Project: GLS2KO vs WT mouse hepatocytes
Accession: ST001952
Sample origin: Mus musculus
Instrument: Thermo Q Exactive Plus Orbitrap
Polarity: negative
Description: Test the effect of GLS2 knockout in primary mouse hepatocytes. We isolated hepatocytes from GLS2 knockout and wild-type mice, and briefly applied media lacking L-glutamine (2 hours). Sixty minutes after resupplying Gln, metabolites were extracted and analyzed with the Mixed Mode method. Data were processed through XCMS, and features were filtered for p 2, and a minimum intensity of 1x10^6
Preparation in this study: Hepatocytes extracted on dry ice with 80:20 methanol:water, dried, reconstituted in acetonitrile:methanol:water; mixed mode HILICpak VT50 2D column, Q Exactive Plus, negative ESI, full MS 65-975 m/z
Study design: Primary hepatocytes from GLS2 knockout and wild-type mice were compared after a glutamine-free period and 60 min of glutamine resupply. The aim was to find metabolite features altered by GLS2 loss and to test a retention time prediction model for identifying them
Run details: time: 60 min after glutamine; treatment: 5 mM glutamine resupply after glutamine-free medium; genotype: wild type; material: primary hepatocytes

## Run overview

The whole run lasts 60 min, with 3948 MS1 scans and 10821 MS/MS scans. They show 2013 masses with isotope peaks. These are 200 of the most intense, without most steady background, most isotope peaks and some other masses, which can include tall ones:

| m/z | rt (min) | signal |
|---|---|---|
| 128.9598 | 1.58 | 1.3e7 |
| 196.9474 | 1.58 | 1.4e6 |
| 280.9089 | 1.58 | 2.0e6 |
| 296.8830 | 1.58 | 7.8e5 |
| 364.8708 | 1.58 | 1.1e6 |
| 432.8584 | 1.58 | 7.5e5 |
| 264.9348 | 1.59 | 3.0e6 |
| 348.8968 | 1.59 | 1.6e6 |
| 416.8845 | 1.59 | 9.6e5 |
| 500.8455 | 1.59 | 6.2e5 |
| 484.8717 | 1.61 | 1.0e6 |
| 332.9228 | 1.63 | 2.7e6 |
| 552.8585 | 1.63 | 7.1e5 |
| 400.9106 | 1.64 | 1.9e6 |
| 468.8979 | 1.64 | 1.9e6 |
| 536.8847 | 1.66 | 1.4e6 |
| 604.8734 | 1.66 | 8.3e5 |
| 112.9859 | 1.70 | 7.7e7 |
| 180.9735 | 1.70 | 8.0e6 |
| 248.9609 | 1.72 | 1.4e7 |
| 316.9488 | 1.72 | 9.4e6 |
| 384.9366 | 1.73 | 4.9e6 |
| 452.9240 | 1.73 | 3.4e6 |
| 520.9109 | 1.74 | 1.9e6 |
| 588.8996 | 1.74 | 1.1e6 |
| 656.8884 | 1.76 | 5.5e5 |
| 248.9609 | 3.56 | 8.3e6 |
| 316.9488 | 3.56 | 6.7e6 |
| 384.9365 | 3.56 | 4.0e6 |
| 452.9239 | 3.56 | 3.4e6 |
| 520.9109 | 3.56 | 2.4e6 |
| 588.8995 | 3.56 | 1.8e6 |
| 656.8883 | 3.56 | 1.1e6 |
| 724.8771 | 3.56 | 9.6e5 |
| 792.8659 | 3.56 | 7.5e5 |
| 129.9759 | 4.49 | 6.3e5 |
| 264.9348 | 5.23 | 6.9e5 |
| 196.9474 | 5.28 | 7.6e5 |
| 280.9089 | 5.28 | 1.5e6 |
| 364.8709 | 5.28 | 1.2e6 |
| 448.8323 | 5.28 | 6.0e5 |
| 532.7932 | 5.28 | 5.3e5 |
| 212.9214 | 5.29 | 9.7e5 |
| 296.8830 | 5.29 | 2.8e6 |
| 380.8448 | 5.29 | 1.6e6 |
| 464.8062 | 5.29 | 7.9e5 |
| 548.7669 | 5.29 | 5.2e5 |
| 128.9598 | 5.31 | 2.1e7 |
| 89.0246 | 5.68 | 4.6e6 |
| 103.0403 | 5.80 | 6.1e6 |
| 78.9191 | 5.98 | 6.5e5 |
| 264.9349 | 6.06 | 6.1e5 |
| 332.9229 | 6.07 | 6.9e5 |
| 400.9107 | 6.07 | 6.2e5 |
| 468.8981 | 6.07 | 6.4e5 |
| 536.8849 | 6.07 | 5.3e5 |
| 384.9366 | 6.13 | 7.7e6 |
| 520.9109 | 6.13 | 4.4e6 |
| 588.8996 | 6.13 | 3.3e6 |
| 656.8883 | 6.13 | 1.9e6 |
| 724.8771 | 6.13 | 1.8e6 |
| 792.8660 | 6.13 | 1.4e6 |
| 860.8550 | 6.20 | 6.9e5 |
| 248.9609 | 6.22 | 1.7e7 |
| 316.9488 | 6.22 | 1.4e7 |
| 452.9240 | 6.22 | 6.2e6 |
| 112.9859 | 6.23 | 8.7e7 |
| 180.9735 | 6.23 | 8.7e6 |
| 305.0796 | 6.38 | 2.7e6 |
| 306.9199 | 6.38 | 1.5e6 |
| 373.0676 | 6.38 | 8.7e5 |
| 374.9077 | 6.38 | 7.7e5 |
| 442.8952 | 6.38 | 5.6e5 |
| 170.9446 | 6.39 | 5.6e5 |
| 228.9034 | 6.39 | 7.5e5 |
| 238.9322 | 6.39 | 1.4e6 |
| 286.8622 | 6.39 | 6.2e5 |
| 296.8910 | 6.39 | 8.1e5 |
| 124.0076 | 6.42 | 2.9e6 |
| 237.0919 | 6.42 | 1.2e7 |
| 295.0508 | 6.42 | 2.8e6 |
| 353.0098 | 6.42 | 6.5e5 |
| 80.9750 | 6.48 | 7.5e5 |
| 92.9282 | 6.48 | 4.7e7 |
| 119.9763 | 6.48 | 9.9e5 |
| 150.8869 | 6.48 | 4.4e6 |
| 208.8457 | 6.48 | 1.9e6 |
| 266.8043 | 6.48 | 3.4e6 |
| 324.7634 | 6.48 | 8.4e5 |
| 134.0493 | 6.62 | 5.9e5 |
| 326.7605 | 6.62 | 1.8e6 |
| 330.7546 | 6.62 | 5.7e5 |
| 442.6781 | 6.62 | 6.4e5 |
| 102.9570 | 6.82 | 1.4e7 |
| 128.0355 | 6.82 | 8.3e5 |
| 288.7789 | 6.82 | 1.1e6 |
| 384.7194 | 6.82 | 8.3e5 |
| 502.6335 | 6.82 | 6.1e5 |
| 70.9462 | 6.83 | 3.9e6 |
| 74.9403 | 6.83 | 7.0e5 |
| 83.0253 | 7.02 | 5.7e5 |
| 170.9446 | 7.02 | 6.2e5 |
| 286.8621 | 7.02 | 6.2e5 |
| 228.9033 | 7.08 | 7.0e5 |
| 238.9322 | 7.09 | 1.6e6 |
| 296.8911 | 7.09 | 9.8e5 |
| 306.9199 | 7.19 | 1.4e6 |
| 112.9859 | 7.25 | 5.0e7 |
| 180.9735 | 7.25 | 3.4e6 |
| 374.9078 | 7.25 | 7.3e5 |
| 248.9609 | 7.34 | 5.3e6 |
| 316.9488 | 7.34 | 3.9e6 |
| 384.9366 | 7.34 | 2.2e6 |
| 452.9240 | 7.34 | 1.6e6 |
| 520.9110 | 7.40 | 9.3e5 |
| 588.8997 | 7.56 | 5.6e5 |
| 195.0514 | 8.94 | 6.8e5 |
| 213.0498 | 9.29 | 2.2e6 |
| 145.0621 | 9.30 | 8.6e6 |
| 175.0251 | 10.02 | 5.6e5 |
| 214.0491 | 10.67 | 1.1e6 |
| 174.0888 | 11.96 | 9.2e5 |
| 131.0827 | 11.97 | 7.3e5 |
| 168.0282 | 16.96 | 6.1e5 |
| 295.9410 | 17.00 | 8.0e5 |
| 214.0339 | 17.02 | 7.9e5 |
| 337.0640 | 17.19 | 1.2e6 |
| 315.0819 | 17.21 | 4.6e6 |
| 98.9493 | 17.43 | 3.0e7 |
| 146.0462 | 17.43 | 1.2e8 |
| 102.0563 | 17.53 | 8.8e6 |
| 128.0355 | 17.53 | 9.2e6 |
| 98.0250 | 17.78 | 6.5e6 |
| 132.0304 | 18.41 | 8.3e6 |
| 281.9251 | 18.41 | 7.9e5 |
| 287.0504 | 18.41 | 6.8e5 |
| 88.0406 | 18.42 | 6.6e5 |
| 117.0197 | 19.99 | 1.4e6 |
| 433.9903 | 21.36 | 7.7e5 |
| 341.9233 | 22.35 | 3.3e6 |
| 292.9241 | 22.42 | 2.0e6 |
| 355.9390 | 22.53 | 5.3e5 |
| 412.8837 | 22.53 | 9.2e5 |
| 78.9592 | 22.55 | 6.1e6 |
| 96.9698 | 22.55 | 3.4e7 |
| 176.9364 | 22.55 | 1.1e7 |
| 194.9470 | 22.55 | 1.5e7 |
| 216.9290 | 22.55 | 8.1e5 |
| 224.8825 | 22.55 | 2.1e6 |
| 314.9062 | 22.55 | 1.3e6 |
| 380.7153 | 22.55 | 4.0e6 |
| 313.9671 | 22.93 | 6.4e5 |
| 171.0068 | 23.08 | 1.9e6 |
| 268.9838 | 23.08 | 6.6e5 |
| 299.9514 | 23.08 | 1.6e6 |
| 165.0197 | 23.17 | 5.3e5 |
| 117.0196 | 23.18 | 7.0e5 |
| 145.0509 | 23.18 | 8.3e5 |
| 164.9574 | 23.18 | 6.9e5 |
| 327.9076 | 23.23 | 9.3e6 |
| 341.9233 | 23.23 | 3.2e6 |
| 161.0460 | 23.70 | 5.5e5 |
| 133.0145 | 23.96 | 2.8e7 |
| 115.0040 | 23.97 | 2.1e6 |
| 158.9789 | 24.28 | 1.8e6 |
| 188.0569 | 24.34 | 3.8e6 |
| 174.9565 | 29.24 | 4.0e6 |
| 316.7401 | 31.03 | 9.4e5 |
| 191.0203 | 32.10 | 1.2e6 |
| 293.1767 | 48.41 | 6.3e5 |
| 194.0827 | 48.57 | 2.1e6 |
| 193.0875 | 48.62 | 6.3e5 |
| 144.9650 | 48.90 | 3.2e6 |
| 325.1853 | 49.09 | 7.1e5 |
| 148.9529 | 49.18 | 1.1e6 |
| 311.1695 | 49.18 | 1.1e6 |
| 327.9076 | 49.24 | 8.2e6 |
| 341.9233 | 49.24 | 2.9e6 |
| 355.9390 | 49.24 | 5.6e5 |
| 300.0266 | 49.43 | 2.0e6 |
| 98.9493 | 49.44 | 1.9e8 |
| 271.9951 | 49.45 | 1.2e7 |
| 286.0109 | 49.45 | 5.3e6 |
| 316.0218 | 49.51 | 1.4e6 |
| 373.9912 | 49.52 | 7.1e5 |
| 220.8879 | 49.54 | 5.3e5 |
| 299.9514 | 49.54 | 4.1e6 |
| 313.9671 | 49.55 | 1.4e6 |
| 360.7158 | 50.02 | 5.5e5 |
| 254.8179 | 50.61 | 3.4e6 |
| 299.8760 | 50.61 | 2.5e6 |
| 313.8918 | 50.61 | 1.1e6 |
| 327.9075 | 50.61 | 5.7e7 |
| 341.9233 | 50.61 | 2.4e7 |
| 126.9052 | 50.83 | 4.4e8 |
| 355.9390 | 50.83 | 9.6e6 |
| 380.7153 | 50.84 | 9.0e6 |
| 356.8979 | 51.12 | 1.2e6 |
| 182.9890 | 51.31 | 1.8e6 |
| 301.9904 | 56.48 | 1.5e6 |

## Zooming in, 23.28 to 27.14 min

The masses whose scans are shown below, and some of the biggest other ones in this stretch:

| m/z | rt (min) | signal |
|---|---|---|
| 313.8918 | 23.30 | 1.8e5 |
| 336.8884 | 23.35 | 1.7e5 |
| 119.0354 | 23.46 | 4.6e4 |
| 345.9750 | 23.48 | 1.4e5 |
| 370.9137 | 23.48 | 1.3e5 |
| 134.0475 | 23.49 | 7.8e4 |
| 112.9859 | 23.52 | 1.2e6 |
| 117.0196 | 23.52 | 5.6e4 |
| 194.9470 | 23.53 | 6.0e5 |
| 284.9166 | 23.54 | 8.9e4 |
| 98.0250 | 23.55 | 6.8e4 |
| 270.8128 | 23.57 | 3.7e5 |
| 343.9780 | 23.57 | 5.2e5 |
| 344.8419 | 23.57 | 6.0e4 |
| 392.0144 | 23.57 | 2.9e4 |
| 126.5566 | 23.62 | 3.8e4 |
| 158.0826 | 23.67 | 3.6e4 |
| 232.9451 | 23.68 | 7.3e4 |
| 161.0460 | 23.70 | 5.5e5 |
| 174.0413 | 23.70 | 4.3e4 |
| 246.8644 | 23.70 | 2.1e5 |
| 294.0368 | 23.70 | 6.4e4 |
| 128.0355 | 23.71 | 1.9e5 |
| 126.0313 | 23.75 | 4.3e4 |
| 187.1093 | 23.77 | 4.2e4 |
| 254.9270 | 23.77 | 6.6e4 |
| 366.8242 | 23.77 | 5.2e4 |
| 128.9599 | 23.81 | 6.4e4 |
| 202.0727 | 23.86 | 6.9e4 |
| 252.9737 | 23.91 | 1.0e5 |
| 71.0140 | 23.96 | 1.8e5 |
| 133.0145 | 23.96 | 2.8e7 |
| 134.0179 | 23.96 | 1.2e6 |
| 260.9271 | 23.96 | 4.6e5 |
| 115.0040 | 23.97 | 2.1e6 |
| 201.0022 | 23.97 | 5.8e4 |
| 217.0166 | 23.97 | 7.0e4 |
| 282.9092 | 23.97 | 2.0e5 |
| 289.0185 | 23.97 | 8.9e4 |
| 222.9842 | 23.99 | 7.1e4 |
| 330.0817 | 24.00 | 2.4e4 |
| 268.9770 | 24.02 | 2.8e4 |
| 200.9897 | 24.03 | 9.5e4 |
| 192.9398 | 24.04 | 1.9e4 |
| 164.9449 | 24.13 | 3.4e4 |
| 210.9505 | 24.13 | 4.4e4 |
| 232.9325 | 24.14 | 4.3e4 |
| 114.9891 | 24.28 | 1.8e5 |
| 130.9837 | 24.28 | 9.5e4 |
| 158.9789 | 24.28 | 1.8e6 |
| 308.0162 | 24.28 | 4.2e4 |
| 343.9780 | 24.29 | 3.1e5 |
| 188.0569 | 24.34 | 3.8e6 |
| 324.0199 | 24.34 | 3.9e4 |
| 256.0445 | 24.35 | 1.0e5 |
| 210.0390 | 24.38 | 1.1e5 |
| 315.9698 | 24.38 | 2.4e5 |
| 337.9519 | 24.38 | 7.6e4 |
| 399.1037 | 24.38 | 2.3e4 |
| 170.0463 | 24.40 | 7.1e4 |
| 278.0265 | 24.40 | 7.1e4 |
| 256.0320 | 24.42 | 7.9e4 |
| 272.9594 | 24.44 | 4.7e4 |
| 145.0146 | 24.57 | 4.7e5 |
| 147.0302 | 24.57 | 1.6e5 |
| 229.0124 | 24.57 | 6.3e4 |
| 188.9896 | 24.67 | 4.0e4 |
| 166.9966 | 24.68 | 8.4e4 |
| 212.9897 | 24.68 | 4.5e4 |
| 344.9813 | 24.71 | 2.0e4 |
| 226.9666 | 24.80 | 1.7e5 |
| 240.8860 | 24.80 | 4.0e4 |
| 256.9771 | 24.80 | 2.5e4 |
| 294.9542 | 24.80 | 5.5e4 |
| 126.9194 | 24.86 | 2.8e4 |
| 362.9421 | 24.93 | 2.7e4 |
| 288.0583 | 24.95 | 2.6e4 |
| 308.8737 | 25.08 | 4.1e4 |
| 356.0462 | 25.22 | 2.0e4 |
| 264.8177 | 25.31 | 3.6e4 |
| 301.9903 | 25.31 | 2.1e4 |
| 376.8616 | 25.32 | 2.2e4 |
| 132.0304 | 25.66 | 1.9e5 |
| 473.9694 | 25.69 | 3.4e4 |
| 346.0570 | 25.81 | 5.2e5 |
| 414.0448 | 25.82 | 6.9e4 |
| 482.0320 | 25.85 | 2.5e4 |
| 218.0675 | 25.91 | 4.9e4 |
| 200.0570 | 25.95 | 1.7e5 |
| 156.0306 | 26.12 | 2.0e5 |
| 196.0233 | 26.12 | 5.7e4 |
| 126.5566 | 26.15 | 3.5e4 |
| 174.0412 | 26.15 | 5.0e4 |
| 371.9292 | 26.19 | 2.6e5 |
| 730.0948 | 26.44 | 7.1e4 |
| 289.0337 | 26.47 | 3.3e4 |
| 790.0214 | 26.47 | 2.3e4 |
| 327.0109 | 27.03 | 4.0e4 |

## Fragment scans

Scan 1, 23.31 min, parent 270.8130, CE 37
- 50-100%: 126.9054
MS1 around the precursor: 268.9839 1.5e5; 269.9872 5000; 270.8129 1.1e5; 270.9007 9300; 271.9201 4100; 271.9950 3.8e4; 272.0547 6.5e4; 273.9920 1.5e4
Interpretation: Likely inorganic or metal-containing ion.

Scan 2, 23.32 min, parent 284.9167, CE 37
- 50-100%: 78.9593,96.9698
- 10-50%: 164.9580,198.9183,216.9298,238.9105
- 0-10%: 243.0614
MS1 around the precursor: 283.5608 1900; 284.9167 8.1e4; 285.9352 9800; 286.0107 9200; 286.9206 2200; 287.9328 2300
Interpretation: Likely inorganic or metal-containing ion.

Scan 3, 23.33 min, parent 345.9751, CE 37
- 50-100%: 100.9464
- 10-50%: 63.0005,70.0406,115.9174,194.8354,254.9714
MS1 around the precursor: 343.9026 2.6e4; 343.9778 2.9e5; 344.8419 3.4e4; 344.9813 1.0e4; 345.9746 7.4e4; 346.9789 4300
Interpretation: Likely inorganic or metal-containing ion.

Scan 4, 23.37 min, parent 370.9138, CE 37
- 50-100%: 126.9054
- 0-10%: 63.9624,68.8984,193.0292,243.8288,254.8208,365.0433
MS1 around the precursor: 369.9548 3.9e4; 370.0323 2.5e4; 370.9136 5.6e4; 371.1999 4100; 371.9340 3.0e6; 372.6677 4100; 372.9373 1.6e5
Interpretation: Likely inorganic or metal-containing ion.

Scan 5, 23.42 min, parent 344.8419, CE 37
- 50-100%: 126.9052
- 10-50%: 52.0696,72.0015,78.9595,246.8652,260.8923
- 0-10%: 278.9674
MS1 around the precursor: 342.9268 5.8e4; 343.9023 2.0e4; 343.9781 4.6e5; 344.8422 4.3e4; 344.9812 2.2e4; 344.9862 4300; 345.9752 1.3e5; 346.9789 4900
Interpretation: Likely inorganic or metal-containing ion.

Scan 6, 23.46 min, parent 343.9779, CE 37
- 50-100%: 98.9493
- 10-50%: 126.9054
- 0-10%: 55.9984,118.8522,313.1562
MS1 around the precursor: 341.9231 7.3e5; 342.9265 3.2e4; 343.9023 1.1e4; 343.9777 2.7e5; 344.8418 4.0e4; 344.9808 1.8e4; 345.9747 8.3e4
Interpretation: Likely inorganic or metal-containing ion.

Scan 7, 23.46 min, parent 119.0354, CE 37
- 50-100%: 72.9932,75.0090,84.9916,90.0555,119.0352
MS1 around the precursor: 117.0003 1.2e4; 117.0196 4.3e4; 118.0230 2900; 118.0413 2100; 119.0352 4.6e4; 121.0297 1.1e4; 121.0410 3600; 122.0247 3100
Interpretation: The ion is C4H7O4-.
Peaks: 72.9932: C2HO3- loss of C2H6O; 75.0090: C2H3O3- loss of C2H4O; 119.0352: C4H7O4- (precursor)

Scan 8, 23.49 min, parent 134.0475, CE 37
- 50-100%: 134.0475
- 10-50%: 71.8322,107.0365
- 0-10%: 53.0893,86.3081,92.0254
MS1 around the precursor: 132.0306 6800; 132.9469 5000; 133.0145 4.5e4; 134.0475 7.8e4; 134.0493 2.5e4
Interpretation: [M-H]- of C5H5N5: Adenine, Nc1nc[nH]c2ncnc1-2.
Chance of each structure for C5H5N5 [M-H]-: Adenine, Nc1nc[nH]c2ncnc1-2 0.95; none of these 0.05
Peaks: 92.0254: C4H2N3- loss of CH2N2; 107.0365: C4H3N4- loss of HCN; 134.0475: C5H4N5- (precursor)

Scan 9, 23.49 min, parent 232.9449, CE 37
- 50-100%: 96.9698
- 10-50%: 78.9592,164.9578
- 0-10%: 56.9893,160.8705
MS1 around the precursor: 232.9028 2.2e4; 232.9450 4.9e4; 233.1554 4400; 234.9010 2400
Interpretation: Likely inorganic or metal-containing ion.

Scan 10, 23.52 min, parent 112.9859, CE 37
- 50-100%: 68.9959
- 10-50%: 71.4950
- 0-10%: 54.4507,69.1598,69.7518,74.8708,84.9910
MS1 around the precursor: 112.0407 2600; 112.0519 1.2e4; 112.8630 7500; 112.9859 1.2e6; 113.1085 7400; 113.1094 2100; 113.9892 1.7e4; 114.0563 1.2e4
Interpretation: [M-H]- of C2HF3O2; a weak lead is Trifluoroacetic acid, O=C(O)C(F)(F)F or something close to it.
Chance of each structure for C2HF3O2 [M-H]-: Trifluoroacetic acid, O=C(O)C(F)(F)F 0.48; none of these 0.52
Peaks: 68.9959: CF3- loss of CO2; 84.9910: CF3O- loss of CO

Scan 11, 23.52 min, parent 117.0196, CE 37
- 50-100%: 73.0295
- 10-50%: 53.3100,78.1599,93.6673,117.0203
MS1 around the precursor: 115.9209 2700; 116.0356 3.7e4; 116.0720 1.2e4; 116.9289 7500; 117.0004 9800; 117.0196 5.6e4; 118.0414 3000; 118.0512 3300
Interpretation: Ion C4H5O4-, likely [M-H]- of C4H6O4; structure open. This scan alone may not settle the call.
Peaks: 73.0295: C3H5O2- loss of CO2; 117.0203: C4H5O4- (precursor)

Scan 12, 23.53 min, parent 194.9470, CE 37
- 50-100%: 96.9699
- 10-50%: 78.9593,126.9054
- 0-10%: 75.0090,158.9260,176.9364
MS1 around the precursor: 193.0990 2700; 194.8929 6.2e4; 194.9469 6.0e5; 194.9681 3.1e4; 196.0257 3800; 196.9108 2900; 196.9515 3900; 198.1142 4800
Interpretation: Likely inorganic or metal-containing ion.

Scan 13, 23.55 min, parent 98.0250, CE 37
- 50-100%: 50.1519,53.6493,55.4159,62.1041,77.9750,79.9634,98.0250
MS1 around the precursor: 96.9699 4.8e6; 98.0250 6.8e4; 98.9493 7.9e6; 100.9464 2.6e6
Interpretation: The ion is C4H4NO2-. This scan alone may not settle the call. Some main peaks are unassigned, so the spectrum may be mixed.

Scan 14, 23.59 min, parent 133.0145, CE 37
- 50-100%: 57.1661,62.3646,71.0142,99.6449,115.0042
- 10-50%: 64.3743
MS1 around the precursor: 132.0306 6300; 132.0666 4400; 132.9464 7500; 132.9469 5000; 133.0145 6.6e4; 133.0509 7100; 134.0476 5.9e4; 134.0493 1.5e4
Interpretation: The ion is C4H5O5-.

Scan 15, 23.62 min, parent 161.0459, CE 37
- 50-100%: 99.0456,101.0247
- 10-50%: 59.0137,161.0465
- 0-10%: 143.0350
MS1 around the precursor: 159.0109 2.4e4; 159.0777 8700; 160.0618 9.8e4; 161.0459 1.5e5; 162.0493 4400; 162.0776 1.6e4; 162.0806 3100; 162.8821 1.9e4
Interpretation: The ion is C6H9O5-.
Peaks: 59.0137: C2H3O2-; 99.0456: C5H7O2- loss of CH2O3; 101.0247: C4H5O3- loss of C2H4O2; 143.0350: C6H7O4- loss of H2O; 161.0465: C6H9O5- (precursor)

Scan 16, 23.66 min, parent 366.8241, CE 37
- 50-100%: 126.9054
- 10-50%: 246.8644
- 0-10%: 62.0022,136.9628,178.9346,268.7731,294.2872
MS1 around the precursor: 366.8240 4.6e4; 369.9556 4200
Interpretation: Likely inorganic or metal-containing ion.

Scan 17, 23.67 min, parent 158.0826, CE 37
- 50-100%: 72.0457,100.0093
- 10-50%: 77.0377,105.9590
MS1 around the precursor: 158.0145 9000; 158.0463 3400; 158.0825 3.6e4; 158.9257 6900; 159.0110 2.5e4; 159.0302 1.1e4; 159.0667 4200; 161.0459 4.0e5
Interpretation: The ion is C7H12NO3-.

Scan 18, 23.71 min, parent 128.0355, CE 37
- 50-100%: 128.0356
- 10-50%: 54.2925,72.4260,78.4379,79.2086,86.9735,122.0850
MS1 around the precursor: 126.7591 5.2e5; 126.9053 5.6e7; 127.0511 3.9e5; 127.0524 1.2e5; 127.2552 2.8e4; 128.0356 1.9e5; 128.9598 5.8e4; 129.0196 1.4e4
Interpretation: The ion is C5H6NO3-. This scan alone may not settle the call.

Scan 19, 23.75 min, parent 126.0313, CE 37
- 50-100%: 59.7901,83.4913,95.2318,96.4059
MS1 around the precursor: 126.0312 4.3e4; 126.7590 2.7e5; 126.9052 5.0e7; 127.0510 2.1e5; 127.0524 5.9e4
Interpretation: Best ion formula, uncertain: C4H4N3O2-. This ion alone may not settle the call. Some main peaks are unassigned, so the spectrum may be mixed.

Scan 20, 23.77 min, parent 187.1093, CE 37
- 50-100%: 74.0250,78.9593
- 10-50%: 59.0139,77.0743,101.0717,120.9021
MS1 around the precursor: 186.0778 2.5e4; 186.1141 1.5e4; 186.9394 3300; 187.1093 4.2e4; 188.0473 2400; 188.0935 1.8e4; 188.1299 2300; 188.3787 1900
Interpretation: Best ion formula, uncertain: C8H15N2O3-. Some main peaks are unassigned, so the spectrum may be mixed.

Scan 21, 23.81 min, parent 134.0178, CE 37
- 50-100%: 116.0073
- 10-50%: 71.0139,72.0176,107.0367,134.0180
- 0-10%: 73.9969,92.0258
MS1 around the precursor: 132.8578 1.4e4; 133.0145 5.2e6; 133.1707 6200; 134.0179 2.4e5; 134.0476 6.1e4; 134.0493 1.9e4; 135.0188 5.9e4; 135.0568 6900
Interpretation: The ion is C4H5O5-. What was isolated is the M+1 isotope of that ion.

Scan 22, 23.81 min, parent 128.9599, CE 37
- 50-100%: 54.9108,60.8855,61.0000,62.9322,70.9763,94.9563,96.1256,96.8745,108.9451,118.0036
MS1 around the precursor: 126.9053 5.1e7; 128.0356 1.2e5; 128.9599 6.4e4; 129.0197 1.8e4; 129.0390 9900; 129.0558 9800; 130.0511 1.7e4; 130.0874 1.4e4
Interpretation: Likely inorganic or metal-containing ion.

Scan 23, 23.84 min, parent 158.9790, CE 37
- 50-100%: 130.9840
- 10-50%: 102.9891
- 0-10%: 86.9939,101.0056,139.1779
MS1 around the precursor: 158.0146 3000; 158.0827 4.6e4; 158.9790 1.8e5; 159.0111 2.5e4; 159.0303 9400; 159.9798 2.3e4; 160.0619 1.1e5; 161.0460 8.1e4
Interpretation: Likely magnesium adduct ion: MgC3H3O6-.

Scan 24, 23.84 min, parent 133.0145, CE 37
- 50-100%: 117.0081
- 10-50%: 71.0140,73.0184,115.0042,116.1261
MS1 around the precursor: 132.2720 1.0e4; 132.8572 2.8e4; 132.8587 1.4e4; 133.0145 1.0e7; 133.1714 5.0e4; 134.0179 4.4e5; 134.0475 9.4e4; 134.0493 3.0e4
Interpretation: Ion C4H5O5-, likely [M-H]- of C4H6O5; structure open. Some main peaks are unassigned, so the spectrum may be mixed.

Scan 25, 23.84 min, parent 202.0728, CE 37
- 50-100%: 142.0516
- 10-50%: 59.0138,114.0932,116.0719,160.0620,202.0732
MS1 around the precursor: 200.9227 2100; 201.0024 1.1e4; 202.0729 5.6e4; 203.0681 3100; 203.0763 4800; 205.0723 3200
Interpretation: The ion is C8H12NO5-.
Peaks: 59.0138: C2H3O2-; 114.0932: C6H12NO- loss of C2O4; 116.0719: C5H10NO2- loss of C3H2O3; 142.0516: C6H8NO3- loss of C2H4O2; 160.0620: C6H10NO4- loss of C2H2O; 202.0732: C8H12NO5- (precursor)

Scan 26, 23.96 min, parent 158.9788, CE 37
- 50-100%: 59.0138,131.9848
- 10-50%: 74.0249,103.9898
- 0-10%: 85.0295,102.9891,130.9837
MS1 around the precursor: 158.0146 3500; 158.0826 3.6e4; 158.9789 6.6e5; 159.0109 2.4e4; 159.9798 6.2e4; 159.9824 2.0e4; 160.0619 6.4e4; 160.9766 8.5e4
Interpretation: Likely inorganic or metal-containing ion. This scan alone may not settle the call.

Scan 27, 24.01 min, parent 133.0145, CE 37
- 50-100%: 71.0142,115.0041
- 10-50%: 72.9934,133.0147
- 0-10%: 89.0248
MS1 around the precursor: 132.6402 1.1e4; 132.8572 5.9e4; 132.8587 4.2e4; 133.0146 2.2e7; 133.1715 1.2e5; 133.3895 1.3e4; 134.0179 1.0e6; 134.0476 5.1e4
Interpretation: The ion is C4H5O5-.
Peaks: 71.0142: C3H3O2- loss of CH2O3; 72.9934: C2HO3- loss of C2H4O2; 89.0248: C3H5O3- loss of CO2; 115.0041: C4H3O4- loss of H2O; 133.0147: C4H5O5- (precursor)

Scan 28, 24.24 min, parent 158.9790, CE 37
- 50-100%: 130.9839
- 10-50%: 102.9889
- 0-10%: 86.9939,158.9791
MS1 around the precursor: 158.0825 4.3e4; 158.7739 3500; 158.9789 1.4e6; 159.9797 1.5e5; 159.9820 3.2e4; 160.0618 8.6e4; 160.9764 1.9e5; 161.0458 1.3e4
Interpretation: Likely magnesium adduct ion: MgC3H3O6-.

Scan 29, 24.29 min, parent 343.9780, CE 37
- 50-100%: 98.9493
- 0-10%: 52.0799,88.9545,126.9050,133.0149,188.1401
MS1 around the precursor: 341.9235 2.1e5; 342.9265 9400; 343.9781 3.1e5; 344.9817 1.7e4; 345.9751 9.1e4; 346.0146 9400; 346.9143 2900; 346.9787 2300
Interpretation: Likely inorganic or metal-containing ion.

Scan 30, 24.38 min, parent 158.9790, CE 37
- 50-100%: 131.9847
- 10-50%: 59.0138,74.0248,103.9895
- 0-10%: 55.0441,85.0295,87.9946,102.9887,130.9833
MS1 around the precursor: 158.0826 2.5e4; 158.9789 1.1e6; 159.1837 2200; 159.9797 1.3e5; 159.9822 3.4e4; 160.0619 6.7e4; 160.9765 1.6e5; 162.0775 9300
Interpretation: Likely inorganic or metal-containing ion. This scan alone may not settle the call.

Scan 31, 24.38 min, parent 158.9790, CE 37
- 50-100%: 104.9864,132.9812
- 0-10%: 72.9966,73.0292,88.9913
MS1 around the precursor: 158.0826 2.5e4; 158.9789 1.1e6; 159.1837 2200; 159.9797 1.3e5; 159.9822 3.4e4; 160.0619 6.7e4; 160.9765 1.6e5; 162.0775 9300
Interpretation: Likely inorganic or metal-containing ion.

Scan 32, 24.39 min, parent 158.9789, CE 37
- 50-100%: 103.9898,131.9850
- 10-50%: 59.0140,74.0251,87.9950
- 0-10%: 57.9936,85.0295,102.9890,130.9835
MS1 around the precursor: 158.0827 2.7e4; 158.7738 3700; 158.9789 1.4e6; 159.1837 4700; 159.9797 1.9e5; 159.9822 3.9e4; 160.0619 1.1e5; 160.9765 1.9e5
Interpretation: Likely inorganic or metal-containing ion. This scan alone may not settle the call.

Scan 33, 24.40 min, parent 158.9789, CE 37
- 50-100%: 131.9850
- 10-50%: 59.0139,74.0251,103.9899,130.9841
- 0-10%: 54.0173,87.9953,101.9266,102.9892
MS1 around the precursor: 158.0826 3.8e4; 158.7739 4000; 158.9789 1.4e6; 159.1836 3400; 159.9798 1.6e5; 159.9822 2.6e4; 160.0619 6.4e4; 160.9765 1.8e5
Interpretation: Likely inorganic or metal-containing ion. This scan alone may not settle the call.

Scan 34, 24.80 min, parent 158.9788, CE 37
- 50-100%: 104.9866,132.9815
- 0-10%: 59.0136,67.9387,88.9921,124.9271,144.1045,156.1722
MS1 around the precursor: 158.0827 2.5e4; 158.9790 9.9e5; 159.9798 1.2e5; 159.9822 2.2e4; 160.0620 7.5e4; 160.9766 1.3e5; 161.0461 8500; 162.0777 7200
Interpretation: Likely inorganic or metal-containing ion.

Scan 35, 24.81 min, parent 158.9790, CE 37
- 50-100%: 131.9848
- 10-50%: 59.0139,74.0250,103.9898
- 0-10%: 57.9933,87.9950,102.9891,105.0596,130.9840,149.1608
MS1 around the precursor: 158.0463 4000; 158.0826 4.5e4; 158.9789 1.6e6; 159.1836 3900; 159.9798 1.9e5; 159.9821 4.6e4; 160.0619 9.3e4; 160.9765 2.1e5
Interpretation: Likely inorganic or metal-containing ion. This scan alone may not settle the call.

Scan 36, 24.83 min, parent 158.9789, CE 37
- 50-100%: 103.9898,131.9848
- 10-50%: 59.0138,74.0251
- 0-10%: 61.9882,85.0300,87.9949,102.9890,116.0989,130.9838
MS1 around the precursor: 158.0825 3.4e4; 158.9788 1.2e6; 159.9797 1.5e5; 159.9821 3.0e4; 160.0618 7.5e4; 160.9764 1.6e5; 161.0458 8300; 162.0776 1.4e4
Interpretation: Likely inorganic or metal-containing ion. This scan alone may not settle the call.

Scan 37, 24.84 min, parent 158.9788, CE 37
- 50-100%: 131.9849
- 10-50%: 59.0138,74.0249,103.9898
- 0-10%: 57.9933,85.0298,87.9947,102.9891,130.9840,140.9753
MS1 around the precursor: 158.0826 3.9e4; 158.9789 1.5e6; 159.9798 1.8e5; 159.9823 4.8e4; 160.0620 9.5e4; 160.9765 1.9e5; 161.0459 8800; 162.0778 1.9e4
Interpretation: Likely inorganic or metal-containing ion. This scan alone may not settle the call.

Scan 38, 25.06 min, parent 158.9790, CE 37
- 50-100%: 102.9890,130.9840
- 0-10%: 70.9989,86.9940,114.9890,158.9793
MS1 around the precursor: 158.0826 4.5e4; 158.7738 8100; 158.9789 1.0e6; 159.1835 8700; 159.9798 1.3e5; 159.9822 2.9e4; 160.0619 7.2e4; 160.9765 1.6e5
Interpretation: Likely magnesium adduct ion: MgC3H3O6-.

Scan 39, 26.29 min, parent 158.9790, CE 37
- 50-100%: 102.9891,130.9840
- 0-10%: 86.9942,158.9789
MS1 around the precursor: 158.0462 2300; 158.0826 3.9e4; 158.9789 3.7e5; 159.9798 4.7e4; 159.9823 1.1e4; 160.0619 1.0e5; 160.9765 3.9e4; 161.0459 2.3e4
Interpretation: Likely magnesium adduct ion: MgC3H3O6-.

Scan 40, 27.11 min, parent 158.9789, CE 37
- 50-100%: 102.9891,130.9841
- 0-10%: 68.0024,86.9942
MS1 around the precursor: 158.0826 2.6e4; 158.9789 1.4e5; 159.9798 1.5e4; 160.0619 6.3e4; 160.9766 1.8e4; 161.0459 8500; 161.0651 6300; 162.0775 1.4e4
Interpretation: Likely magnesium adduct ion: MgC3H3O6-.

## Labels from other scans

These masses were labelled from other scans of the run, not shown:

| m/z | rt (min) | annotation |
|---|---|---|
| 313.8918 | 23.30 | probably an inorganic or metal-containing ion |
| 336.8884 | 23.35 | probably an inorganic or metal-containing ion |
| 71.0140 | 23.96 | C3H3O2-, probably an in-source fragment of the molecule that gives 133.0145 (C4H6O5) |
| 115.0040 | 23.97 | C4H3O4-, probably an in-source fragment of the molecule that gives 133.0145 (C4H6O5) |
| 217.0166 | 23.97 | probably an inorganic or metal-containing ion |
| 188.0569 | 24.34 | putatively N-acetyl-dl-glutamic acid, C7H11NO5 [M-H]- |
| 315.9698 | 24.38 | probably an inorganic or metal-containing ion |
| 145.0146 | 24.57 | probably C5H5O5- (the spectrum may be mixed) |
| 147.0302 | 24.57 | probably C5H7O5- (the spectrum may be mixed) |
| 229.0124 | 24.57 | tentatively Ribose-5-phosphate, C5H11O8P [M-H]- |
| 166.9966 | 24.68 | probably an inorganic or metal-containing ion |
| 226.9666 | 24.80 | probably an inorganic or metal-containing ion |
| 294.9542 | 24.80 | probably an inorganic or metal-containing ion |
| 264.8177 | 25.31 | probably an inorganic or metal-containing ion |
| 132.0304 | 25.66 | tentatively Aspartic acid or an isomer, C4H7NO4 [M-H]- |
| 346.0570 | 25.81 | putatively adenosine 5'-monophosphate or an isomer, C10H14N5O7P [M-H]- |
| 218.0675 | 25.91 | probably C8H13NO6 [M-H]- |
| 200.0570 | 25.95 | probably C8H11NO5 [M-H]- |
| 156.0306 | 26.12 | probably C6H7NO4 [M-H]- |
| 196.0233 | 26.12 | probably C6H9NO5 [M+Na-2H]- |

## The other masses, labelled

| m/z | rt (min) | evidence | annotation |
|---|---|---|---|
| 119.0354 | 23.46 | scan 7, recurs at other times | C4H7O4- (perhaps background, or a peak's tail) |
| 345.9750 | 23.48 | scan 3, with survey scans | probably an isotope peak of 343.9780 |
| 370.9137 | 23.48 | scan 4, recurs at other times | probably an inorganic or metal-containing ion (perhaps background, or a peak's tail) |
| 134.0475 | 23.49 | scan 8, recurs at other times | Adenine, C5H5N5 [M-H]- (perhaps background, or a peak's tail) |
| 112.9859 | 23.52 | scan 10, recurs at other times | tentatively Trifluoroacetic acid or an isomer, C2HF3O2 [M-H]-, usually a lab contaminant (perhaps background, or a peak's tail) |
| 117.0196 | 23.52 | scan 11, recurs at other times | probably C4H6O4 [M-H]- (perhaps background, or a peak's tail) |
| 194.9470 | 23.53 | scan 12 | probably an inorganic or metal-containing ion |
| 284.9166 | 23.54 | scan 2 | probably an inorganic or metal-containing ion |
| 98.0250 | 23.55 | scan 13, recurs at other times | probably C4H4NO2- (the spectrum may be mixed) (perhaps background, or a peak's tail) |
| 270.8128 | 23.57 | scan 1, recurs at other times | probably an inorganic or metal-containing ion (perhaps background, or a peak's tail) |
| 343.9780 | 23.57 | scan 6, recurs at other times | probably an inorganic or metal-containing ion (perhaps background, or a peak's tail) |
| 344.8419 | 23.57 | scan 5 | probably an inorganic or metal-containing ion |
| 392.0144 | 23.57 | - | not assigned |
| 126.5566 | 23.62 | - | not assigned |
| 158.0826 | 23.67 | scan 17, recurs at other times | probably C7H12NO3- (perhaps background, or a peak's tail) |
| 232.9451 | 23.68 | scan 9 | probably an inorganic or metal-containing ion |
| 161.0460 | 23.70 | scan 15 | C6H9O5- |
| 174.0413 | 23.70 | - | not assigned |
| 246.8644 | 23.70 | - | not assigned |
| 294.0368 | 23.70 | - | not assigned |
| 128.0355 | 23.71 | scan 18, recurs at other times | probably C5H6NO3- (perhaps background, or a peak's tail) |
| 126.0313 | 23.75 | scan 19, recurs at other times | tentatively C4H4N3O2- (the spectrum may be mixed) (perhaps background, or a peak's tail) |
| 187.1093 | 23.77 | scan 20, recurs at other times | tentatively C8H15N2O3- (the spectrum may be mixed) (perhaps background, or a peak's tail) |
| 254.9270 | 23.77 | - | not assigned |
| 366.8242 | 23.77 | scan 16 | probably an inorganic or metal-containing ion |
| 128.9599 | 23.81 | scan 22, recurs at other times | probably an inorganic or metal-containing ion (perhaps background, or a peak's tail) |
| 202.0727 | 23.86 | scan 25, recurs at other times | C8H12NO5- (perhaps background, or a peak's tail) |
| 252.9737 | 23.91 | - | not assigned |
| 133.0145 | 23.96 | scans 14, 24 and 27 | probably C4H6O5 [M-H]- (the spectrum may be mixed) |
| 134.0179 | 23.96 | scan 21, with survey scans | probably an isotope peak of 133.0145 |
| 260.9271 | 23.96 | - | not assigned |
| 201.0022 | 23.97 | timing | probably [M-H+HCOONa]- of the molecule that gives 133.0145 (C4H6O5) |
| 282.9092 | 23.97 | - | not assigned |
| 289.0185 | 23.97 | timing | probably [2M+Na-2H]- of the molecule that gives 133.0145 (C4H6O5) |
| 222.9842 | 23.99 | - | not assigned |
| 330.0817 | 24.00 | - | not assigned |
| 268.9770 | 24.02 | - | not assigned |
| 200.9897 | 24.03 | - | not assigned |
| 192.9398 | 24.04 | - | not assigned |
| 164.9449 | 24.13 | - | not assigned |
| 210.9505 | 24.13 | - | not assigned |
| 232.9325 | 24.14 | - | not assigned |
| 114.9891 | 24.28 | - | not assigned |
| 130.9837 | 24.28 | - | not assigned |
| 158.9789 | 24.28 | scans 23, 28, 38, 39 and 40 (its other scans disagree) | probably a magnesium adduct ion |
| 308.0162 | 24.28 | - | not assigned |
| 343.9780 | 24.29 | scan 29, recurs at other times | probably an inorganic or metal-containing ion (perhaps background, or a peak's tail) |
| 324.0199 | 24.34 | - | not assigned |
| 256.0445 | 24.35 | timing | probably [M-H+HCOONa]- of the molecule that gives 188.0569 (putatively N-acetyl-dl-glutamic acid) |
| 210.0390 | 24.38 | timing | probably [M+Na-2H]- of the molecule that gives 188.0569 (putatively N-acetyl-dl-glutamic acid) |
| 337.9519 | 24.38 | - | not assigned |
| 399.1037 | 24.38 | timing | probably [2M+Na-2H]- of the molecule that gives 188.0569 (putatively N-acetyl-dl-glutamic acid) |
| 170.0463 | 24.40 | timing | probably [M-H-H2O]- of the molecule that gives 188.0569 (putatively N-acetyl-dl-glutamic acid) |
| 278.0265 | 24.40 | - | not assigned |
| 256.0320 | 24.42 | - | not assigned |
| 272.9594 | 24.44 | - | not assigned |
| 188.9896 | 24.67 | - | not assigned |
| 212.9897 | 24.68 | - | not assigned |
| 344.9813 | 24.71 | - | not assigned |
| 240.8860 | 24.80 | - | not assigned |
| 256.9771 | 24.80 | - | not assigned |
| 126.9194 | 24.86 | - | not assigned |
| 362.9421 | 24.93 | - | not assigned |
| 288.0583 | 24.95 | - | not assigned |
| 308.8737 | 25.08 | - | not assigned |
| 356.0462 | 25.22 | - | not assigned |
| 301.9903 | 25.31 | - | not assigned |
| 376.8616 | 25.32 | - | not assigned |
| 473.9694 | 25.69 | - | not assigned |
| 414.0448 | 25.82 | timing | probably [M-H+HCOONa]- of the molecule that gives 346.0570 (putatively adenosine 5'-monophosphate or an isomer) |
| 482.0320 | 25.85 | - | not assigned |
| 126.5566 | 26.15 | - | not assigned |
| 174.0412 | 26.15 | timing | probably [M-H]- of the molecule that gives 196.0233 (C6H9NO5) |
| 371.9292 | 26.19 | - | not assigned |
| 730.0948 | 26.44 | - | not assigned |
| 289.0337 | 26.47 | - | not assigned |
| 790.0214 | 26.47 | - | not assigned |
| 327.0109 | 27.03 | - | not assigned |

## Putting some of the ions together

- At 23.96 min, 5 masses probably come from one molecule, C4H6O5: 133.0145 [M-H]-, 201.0022 [M-H+HCOONa]-, 289.0185 [2M+Na-2H]-, 71.0140 fragment and 115.0040 fragment.
- At 24.34 min, 5 masses probably come from one molecule, putatively N-acetyl-dl-glutamic acid (C7H11NO5): 188.0569 [M-H]-, 210.0390 [M+Na-2H]-, 256.0445 [M-H+HCOONa]-, 170.0463 [M-H-H2O]- and 399.1037 [2M+Na-2H]-.
- At 25.81 min, 2 masses probably come from one molecule, putatively adenosine 5'-monophosphate or an isomer (C10H14N5O7P): 346.0570 [M-H]- and 414.0448 [M-H+HCOONa]-.
- At 26.12 min, 2 masses probably come from one molecule, C6H9NO5: 196.0233 [M+Na-2H]- and 174.0412 [M-H]-.